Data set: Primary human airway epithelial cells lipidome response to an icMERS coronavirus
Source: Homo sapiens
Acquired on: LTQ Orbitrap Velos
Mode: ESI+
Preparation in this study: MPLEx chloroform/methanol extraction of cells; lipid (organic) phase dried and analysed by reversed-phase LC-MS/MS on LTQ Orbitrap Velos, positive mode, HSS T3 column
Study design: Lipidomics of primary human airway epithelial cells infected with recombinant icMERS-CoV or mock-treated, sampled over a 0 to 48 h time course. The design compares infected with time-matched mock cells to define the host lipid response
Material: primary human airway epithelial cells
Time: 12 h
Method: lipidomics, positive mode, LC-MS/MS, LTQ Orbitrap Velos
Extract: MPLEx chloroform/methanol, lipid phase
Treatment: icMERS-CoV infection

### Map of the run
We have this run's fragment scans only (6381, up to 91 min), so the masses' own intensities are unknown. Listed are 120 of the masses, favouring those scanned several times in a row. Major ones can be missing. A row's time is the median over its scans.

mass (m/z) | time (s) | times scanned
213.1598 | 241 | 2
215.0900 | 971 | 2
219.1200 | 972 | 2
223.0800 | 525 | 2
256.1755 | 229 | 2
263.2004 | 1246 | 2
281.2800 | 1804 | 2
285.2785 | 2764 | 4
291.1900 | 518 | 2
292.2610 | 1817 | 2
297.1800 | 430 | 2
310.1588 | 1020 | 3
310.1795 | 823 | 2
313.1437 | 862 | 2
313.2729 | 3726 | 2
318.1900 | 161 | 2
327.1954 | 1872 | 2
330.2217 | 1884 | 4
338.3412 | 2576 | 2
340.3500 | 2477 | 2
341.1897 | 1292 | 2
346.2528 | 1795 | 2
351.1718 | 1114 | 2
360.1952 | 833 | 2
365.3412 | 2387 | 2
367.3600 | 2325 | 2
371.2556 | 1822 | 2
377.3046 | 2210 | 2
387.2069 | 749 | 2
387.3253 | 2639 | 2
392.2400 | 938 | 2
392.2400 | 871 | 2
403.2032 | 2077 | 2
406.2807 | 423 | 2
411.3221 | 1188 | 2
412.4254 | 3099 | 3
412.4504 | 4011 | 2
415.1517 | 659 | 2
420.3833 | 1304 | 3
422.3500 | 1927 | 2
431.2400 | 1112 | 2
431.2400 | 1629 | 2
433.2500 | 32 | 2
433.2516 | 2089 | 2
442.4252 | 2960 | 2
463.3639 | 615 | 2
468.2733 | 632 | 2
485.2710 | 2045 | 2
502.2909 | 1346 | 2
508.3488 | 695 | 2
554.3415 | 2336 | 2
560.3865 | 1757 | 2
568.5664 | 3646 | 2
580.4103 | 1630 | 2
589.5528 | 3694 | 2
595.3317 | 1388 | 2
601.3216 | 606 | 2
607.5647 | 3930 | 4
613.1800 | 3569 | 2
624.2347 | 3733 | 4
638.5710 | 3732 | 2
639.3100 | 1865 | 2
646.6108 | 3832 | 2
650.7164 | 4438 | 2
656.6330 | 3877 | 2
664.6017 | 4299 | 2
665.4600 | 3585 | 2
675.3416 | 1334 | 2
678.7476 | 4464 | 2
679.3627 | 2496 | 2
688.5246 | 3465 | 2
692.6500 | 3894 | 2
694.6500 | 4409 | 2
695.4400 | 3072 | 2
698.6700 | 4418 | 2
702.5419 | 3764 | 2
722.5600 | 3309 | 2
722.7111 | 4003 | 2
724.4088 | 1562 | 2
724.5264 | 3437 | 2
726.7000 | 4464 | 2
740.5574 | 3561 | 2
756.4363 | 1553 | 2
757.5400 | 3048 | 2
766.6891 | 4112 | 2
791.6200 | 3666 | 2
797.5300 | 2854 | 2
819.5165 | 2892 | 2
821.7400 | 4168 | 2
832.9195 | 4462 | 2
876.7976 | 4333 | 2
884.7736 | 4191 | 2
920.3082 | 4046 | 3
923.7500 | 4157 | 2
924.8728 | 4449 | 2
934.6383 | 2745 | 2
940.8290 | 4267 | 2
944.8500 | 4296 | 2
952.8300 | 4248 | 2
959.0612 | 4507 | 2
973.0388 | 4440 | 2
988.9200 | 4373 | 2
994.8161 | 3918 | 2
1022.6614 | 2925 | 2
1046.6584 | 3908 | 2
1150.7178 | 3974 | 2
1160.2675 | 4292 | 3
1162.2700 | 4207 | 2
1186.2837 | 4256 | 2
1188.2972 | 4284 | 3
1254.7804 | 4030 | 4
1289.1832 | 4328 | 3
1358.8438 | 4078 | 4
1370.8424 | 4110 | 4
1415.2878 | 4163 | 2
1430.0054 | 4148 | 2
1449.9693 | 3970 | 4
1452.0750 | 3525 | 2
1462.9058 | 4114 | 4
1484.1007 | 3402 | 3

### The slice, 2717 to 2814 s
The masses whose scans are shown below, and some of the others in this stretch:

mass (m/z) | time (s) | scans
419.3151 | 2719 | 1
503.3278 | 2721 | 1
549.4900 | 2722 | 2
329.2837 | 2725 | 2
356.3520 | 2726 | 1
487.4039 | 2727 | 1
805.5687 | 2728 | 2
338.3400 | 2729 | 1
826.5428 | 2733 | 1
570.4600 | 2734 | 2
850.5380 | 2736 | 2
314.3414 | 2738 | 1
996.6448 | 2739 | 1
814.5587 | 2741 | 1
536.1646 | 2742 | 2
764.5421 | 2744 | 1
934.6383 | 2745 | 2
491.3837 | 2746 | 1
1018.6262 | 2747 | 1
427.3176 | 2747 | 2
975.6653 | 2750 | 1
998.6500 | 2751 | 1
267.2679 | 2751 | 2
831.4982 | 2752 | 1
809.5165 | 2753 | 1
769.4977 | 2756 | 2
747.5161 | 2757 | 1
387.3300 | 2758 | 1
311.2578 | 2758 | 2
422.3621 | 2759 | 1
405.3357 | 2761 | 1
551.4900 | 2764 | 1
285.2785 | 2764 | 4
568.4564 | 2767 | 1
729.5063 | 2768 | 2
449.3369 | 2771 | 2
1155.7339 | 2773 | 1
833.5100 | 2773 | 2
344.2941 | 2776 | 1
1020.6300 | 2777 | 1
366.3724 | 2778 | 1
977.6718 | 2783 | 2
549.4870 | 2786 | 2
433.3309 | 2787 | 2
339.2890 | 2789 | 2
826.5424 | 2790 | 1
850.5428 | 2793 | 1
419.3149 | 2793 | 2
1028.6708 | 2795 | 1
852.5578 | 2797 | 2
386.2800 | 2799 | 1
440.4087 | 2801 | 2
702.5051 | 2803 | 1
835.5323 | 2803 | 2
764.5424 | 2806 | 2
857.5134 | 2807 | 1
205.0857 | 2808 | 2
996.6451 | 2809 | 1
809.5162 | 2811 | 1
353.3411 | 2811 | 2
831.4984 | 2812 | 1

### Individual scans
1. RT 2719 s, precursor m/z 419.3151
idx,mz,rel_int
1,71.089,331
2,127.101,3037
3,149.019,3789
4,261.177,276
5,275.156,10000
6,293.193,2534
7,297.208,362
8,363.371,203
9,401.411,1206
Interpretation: Best ion formula, uncertain: C26H43O4+. This scan alone may not settle the call. Some main peaks are unassigned, so the spectrum may be mixed.

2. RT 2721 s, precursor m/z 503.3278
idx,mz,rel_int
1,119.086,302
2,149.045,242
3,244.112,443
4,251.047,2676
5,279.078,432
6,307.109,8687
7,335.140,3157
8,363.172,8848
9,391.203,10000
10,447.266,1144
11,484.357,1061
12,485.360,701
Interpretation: [M+H]+ of C30H47O4P; best candidate, uncertain: bis(2,4-ditert-butylphenyl) ethyl phosphate, CCOP(=O)(Oc1ccc(C(C)(C)C)cc1C(C)(C)C)Oc1ccc(C(C)(C)C)cc1C(C)(C)C. Confidence 0.64. Class: Organic phosphoric acids and derivatives.
Peak formulas, by exact mass: m/z 447.266 C26H40O4P+; m/z 391.203 C22H32O4P+; m/z 363.172 C20H28O4P+; m/z 335.140 C18H24O4P+; m/z 307.109 C16H20O4P+; m/z 279.078 C14H16O4P+; m/z 251.047 C12H12O4P+
Structure candidates for C30H47O4P [M+H]+, most likely first: bis(2,4-ditert-butylphenyl) ethyl phosphate, CCOP(=O)(Oc1ccc(C(C)(C)C)cc1C(C)(C)C)Oc1ccc(C(C)(C)C)cc1C(C)(C)C (0.64); none of these (0.36)

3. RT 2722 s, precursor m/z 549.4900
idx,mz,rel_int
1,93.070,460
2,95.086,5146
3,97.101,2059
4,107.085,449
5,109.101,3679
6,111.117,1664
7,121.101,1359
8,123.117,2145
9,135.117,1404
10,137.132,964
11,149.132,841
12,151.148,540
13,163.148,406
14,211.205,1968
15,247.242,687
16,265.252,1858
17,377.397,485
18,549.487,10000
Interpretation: Likely formula C35H66O5 ([M+H-H2O]+, ion C35H65O4+). Confidence 0.89. Class: Glycerolipids.
Peak formulas, by exact mass: m/z 549.487 C35H65O4+ (precursor); m/z 265.252 C18H33O+; m/z 247.242 C18H31+; m/z 211.205 C14H27O+; m/z 163.148 C12H19+; m/z 151.148 C11H19+; m/z 149.132 C11H17+; m/z 137.132 C10H17+; m/z 135.117 C10H15+; m/z 123.117 C9H15+; m/z 121.101 C9H13+; m/z 111.117 C8H15+; m/z 109.101 C8H13+; m/z 107.085 C8H11+; m/z 97.101 C7H13+; m/z 95.086 C7H11+; m/z 93.070 C7H9+

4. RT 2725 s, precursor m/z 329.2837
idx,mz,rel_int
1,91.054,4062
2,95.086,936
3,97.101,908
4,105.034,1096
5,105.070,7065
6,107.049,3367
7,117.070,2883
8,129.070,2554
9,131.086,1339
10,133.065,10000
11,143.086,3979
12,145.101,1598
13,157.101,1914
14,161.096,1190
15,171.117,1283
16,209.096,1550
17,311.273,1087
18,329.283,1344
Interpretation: Composition C23H37O+; not identified further. Confidence 0.96.
Peak formulas, by exact mass: m/z 329.283 C23H37O+ (precursor); m/z 311.273 C23H35+; m/z 171.117 C13H15+; m/z 161.096 C11H13O+; m/z 157.101 C12H13+; m/z 145.101 C11H13+; m/z 143.086 C11H11+; m/z 133.065 C9H9O+; m/z 131.086 C10H11+; m/z 129.070 C10H9+; m/z 117.070 C9H9+; m/z 107.049 C7H7O+; m/z 105.070 C8H9+; m/z 105.034 C7H5O+; m/z 97.101 C7H13+; m/z 95.086 C7H11+; m/z 91.054 C7H7+

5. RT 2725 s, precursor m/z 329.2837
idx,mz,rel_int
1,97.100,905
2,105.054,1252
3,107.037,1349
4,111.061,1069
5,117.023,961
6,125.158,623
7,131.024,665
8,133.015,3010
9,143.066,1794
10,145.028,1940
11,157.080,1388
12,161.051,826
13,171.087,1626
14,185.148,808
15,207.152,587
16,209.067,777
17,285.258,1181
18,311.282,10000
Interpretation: Composition C23H37O+; not identified further. This scan alone may not settle the call. Some main peaks are unassigned, so the spectrum may be mixed.

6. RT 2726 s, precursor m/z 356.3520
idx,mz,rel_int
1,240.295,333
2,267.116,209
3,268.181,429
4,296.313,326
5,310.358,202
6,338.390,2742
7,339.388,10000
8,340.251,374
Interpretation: Composition C22H46NO2+; not identified further.

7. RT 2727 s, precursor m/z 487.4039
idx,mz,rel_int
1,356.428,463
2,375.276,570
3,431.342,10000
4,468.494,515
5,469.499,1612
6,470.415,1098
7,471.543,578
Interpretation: Best ion formula, uncertain: C34H51N2+. Confidence 0.86.
Peak formulas, by exact mass: m/z 431.342 C30H43N2+

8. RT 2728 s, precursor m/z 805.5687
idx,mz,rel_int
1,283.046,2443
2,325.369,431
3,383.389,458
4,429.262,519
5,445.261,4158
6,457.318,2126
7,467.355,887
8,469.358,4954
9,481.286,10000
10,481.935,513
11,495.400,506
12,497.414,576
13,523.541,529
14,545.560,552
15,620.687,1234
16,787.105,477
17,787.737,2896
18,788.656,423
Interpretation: Best ion formula, uncertain: C42H82N2O10P+.

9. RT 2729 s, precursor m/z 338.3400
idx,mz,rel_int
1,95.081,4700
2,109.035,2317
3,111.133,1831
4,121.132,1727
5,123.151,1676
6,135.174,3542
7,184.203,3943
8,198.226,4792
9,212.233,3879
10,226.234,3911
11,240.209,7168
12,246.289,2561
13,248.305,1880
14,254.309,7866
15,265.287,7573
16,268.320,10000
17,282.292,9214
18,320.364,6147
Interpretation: Best ion formula, uncertain: C22H44NO+. This scan alone may not settle the call. Some main peaks are unassigned, so the spectrum may be mixed.

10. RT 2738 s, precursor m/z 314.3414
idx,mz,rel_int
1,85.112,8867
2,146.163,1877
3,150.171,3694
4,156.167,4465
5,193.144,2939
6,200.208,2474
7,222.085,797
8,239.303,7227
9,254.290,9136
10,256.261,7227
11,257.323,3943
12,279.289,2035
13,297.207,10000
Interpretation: Best ion formula, uncertain: C20H44NO+. This scan alone may not settle the call. Some main peaks are unassigned, so the spectrum may be mixed.

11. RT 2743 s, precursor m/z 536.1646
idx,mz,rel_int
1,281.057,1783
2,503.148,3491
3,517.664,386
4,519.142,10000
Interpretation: Reads as siloxane background ion. This scan alone may not settle the call. Confidence 0.93.

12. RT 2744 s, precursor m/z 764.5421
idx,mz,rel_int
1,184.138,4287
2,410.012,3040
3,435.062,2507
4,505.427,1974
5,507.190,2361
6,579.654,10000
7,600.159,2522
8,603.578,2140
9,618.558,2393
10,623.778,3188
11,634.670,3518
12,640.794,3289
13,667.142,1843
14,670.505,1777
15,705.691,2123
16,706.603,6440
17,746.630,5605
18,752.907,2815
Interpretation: Best ion formula, uncertain: C40H79NO10P+. Some main peaks are unassigned, so the spectrum may be mixed.

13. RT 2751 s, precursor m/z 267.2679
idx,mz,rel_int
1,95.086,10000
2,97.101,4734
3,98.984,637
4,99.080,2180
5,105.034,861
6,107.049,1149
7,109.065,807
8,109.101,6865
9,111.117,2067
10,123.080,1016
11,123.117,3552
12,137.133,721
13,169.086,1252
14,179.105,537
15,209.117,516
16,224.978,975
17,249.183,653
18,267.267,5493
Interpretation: Composition C18H35O+; not identified further. Confidence 1.00.
Peak formulas, by exact mass: m/z 267.267 C18H35O+ (precursor); m/z 137.133 C10H17+; m/z 123.117 C9H15+; m/z 111.117 C8H15+; m/z 109.101 C8H13+; m/z 99.080 C6H11O+; m/z 97.101 C7H13+; m/z 95.086 C7H11+

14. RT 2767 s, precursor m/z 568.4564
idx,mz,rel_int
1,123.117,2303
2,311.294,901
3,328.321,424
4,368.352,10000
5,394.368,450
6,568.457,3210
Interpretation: Likely formula C33H61NO6 ([M+H]+, ion C33H62NO6+). Confidence 0.83.
Peak formulas, by exact mass: m/z 568.457 C33H62NO6+ (precursor); m/z 394.368 C25H48NO2+; m/z 368.352 C23H46NO2+; m/z 328.321 C20H42NO2+; m/z 311.294 C20H39O2+; m/z 123.117 C9H15+
Structure candidates for C33H61NO6 [M+H]+, most likely first: CCCCCCCCCCCCCCCCCC(=O)OCCN1C(C)(C)CC(OC(=O)CCC(=O)O)CC1(C)C (in silico) (0.21); none of these (0.79)

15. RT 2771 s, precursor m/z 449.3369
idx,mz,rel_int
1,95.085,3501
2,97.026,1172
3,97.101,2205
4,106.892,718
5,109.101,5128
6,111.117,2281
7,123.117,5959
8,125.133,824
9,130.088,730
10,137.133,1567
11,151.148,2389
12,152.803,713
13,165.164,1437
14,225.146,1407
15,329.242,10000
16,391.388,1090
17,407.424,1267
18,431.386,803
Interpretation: Best ion formula, uncertain: C26H45N2O4+. Confidence 0.82.
Peak formulas, by exact mass: m/z 329.242 C17H33N2O4+; m/z 165.164 C12H21+; m/z 151.148 C11H19+; m/z 137.133 C10H17+; m/z 125.133 C9H17+; m/z 123.117 C9H15+; m/z 111.117 C8H15+; m/z 109.101 C8H13+; m/z 97.101 C7H13+; m/z 95.085 C7H11+

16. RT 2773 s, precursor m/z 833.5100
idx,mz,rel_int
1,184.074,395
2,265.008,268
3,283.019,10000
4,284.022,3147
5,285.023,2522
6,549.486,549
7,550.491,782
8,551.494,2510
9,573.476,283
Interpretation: Best ion formula, uncertain: C41H79NaO13P+. Confidence 0.54. Class: Glycerophospholipids.
Peak formulas, by exact mass: m/z 283.019 C6H13NaO9P+

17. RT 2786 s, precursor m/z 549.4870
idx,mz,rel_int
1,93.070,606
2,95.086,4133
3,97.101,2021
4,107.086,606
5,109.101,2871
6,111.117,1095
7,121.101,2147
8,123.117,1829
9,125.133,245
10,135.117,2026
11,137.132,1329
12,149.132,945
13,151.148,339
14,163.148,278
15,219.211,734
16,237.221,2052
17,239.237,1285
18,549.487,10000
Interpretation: Likely formula C35H66O5 ([M+H-H2O]+, ion C35H65O4+). Confidence 0.92. Class: Glycerolipids.
Peak formulas, by exact mass: m/z 549.487 C35H65O4+ (precursor); m/z 239.237 C16H31O+; m/z 237.221 C16H29O+; m/z 219.211 C16H27+; m/z 163.148 C12H19+; m/z 151.148 C11H19+; m/z 149.132 C11H17+; m/z 137.132 C10H17+; m/z 135.117 C10H15+; m/z 125.133 C9H17+; m/z 123.117 C9H15+; m/z 121.101 C9H13+; m/z 111.117 C8H15+; m/z 109.101 C8H13+; m/z 107.086 C8H11+; m/z 97.101 C7H13+; m/z 95.086 C7H11+; m/z 93.070 C7H9+

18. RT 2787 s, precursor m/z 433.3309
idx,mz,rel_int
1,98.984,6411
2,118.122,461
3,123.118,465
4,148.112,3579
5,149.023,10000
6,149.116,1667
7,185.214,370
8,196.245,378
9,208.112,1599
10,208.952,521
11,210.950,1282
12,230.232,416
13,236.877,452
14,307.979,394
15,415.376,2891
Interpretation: Best ion formula, uncertain: C27H45O4+. Some main peaks are unassigned, so the spectrum may be mixed.

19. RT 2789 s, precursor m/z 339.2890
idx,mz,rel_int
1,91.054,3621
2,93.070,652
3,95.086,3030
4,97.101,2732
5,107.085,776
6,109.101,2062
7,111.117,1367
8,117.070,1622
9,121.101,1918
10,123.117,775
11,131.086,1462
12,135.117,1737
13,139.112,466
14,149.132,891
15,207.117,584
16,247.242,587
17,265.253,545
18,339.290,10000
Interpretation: Composition C21H39O3+; not identified further. Confidence 1.00.
Peak formulas, by exact mass: m/z 339.290 C21H39O3+ (precursor); m/z 265.253 C18H33O+; m/z 247.242 C18H31+; m/z 149.132 C11H17+; m/z 139.112 C9H15O+; m/z 135.117 C10H15+; m/z 131.086 C10H11+; m/z 123.117 C9H15+; m/z 121.101 C9H13+; m/z 117.070 C9H9+; m/z 111.117 C8H15+; m/z 109.101 C8H13+; m/z 107.085 C8H11+; m/z 97.101 C7H13+; m/z 95.086 C7H11+; m/z 93.070 C7H9+; m/z 91.054 C7H7+

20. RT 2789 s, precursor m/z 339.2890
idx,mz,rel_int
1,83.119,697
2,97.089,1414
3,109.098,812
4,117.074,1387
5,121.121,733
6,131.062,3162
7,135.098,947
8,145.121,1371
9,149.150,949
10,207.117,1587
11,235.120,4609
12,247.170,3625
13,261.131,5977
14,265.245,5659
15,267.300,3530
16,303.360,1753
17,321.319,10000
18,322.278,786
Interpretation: Composition C21H39O3+; not identified further. This scan alone may not settle the call. Some main peaks are unassigned, so the spectrum may be mixed.

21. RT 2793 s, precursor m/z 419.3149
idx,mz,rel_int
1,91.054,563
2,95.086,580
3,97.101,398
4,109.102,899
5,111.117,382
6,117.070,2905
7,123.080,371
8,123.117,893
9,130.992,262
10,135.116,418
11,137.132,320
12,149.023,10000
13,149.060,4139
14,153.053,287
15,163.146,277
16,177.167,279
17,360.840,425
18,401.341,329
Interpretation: Likely formula C26H42O4 ([M+H]+, ion C26H43O4+). Confidence 0.95. Class: Benzene and substituted derivatives.
Peak formulas, by exact mass: m/z 149.060 C9H9O2+; m/z 149.023 C8H5O3+; m/z 135.116 C10H15+; m/z 123.117 C9H15+; m/z 117.070 C9H9+; m/z 109.102 C8H13+; m/z 95.086 C7H11+; m/z 91.054 C7H7+
Structure candidates for C26H42O4 [M+H]+, most likely first: Diisononyl phthalate, CC(C)CCCCCCOC(=O)c1ccccc1C(=O)OCCCCCCC(C)C (0.24); 2-(16-methylheptadecoxycarbonyl)benzoic acid, CC(C)CCCCCCCCCCCCCCCOC(=O)c1ccccc1C(=O)O (0.07); 2-octadecoxycarbonylbenzoic acid, CCCCCCCCCCCCCCCCCCOC(=O)c1ccccc1C(=O)O (0.06); Octyl decyl phthalate, CCCCCCCCCCOC(=O)c1ccccc1C(=O)OCCCCCCCC (0.04); bis(2,3-dimethylheptan-2-yl) benzene-1,2-dicarboxylate, CCCCC(C)C(C)(C)OC(=O)c1ccccc1C(=O)OC(C)(C)C(C)CCCC (0.03); none of these (0.56)

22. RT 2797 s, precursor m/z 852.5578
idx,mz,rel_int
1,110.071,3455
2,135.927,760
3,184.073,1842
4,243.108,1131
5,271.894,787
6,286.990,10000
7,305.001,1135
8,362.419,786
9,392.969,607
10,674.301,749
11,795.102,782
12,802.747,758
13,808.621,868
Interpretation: Best ion formula, uncertain: C43H83NO13P+. This ion alone may not settle the call.

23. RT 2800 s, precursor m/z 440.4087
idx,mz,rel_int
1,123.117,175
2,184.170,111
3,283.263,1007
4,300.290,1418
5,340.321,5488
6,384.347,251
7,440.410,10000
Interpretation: Likely formula C27H53NO3 ([M+H]+, ion C27H54NO3+). Confidence 0.94.
Peak formulas, by exact mass: m/z 440.410 C27H54NO3+ (precursor); m/z 384.347 C23H46NO3+; m/z 340.321 C21H42NO2+; m/z 300.290 C18H38NO2+; m/z 283.263 C18H35O2+
Structure candidates for C27H53NO3 [M+H]+, most likely first: CCCCCCCCCCCCCCCC(=O)OCCN1C(C)(C)CC(O)CC1(C)C (in silico) (0.20); none of these (0.80)

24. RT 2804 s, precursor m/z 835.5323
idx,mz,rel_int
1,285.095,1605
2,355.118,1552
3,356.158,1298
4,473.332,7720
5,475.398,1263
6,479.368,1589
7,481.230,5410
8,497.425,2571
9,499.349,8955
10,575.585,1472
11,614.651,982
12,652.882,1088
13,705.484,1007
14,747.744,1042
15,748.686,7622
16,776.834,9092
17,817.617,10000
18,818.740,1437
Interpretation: Best ion formula, uncertain: C43H80O13P+. This ion alone may not settle the call.

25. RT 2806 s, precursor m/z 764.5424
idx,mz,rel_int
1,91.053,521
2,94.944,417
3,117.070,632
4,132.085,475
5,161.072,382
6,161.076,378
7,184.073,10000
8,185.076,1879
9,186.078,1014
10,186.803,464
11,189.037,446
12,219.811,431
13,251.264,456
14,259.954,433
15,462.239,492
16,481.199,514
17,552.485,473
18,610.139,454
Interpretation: Composition C40H79NO10P+; not identified further. Confidence 0.91. Class: Glycerophospholipids.
Peak formulas, by exact mass: m/z 184.073 C5H15NO4P+; m/z 117.070 C9H9+

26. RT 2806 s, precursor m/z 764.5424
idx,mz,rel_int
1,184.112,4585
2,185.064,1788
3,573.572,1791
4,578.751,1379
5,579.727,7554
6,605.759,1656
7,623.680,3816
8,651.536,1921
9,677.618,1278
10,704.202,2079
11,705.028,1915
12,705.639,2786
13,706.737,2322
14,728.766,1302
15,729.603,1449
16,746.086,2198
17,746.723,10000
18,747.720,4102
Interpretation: Best ion formula, uncertain: C40H79NO10P+. Some main peaks are unassigned, so the spectrum may be mixed.

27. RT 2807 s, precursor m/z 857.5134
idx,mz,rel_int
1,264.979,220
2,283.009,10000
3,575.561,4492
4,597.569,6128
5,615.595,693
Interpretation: Best ion formula, uncertain: C43H79NaO13P+. This scan alone may not settle the call.

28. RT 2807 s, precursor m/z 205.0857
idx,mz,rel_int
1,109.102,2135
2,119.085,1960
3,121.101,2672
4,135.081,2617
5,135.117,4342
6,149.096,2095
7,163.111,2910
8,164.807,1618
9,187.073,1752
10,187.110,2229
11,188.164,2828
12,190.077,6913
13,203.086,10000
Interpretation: Best ion formula, uncertain: C12H13O3+. The call may need more than this one scan.

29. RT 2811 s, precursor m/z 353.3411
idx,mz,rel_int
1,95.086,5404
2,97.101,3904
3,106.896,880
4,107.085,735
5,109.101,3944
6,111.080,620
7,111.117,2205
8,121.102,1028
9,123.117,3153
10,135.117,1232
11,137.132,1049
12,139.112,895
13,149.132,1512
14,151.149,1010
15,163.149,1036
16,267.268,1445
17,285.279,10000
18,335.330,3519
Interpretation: Likely formula C23H44O2 ([M+H]+, ion C23H45O2+). Confidence 0.86.
Peak formulas, by exact mass: m/z 335.330 C23H43O+; m/z 285.279 C18H37O2+; m/z 267.268 C18H35O+; m/z 163.149 C12H19+; m/z 151.149 C11H19+; m/z 149.132 C11H17+; m/z 139.112 C9H15O+; m/z 137.132 C10H17+; m/z 135.117 C10H15+; m/z 123.117 C9H15+; m/z 121.102 C9H13+; m/z 111.117 C8H15+; m/z 111.080 C7H11O+; m/z 109.101 C8H13+; m/z 107.085 C8H11+; m/z 97.101 C7H13+; m/z 95.086 C7H11+

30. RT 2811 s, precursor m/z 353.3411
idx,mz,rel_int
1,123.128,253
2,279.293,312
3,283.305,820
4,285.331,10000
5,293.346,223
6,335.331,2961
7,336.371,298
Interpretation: Composition C23H45O2+; not identified further. This scan alone may not settle the call. Some main peaks are unassigned, so the spectrum may be mixed.

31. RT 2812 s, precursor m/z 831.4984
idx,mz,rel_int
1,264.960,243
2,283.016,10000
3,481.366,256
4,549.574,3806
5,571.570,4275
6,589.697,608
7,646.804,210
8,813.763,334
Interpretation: Best ion formula, uncertain: C41H77NaO13P+. Confidence 0.51.

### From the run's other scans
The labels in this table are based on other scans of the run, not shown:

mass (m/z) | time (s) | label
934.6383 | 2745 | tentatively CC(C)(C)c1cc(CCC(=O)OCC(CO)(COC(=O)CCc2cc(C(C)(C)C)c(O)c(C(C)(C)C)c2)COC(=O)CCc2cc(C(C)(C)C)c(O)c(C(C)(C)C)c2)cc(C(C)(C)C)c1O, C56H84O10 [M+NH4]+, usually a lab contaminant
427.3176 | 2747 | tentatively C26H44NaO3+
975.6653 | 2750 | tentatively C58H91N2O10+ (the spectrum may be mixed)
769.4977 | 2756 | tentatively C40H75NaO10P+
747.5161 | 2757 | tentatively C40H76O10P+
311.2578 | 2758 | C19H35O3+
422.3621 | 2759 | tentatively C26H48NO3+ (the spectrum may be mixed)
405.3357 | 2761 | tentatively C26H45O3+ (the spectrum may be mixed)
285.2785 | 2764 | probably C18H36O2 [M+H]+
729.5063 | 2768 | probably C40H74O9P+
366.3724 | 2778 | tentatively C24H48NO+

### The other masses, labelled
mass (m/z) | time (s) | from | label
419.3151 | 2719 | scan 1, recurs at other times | tentatively C26H43O4+ (the spectrum may be mixed) (perhaps background, or a peak's tail)
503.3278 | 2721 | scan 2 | tentatively bis(2,4-ditert-butylphenyl) ethyl phosphate, C30H47O4P [M+H]+, usually a lab contaminant
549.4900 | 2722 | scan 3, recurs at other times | probably C35H66O5 [M+H-H2O]+ (perhaps background, or a peak's tail)
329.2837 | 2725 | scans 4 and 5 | C23H37O+
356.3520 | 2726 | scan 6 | probably C22H46NO2+
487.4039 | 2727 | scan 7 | tentatively C34H51N2+
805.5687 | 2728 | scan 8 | tentatively C42H82N2O10P+
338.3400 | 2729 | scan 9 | tentatively C22H44NO+ (the spectrum may be mixed)
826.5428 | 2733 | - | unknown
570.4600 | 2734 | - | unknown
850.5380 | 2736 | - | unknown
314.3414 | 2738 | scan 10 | tentatively C20H44NO+ (the spectrum may be mixed)
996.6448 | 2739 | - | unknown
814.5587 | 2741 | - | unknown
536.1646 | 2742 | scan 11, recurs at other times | probably a siloxane background ion (perhaps background, or a peak's tail)
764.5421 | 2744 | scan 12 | tentatively C40H79NO10P+ (the spectrum may be mixed)
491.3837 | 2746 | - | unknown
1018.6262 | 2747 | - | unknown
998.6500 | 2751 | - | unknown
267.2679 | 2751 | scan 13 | C18H35O+
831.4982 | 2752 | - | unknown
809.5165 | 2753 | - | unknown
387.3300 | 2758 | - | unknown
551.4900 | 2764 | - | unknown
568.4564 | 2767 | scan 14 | probably C33H61NO6 [M+H]+
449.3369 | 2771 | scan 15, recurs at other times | tentatively C26H45N2O4+ (perhaps background, or a peak's tail)
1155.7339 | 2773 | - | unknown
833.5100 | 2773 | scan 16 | tentatively C41H79NaO13P+
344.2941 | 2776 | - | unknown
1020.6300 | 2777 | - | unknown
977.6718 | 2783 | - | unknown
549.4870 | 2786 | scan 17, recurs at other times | probably C35H66O5 [M+H-H2O]+ (perhaps background, or a peak's tail)
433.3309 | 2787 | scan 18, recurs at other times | tentatively C27H45O4+ (the spectrum may be mixed) (perhaps background, or a peak's tail)
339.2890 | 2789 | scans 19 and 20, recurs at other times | C21H39O3+ (perhaps background, or a peak's tail)
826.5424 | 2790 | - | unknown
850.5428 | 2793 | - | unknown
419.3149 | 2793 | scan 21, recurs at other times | probably C26H42O4 [M+H]+ (perhaps background, or a peak's tail)
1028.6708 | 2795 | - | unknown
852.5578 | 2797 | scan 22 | tentatively C43H83NO13P+
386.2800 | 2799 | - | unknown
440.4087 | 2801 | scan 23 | probably C27H53NO3 [M+H]+
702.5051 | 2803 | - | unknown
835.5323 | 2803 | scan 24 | tentatively C43H80O13P+
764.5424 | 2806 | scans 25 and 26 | C40H79NO10P+
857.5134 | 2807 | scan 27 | tentatively C43H79NaO13P+
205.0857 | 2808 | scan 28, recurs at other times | tentatively C12H13O3+ (perhaps background, or a peak's tail)
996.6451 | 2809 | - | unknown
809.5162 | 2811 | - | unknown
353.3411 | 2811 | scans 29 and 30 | probably C23H44O2 [M+H]+
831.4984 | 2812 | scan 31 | tentatively C41H77NaO13P+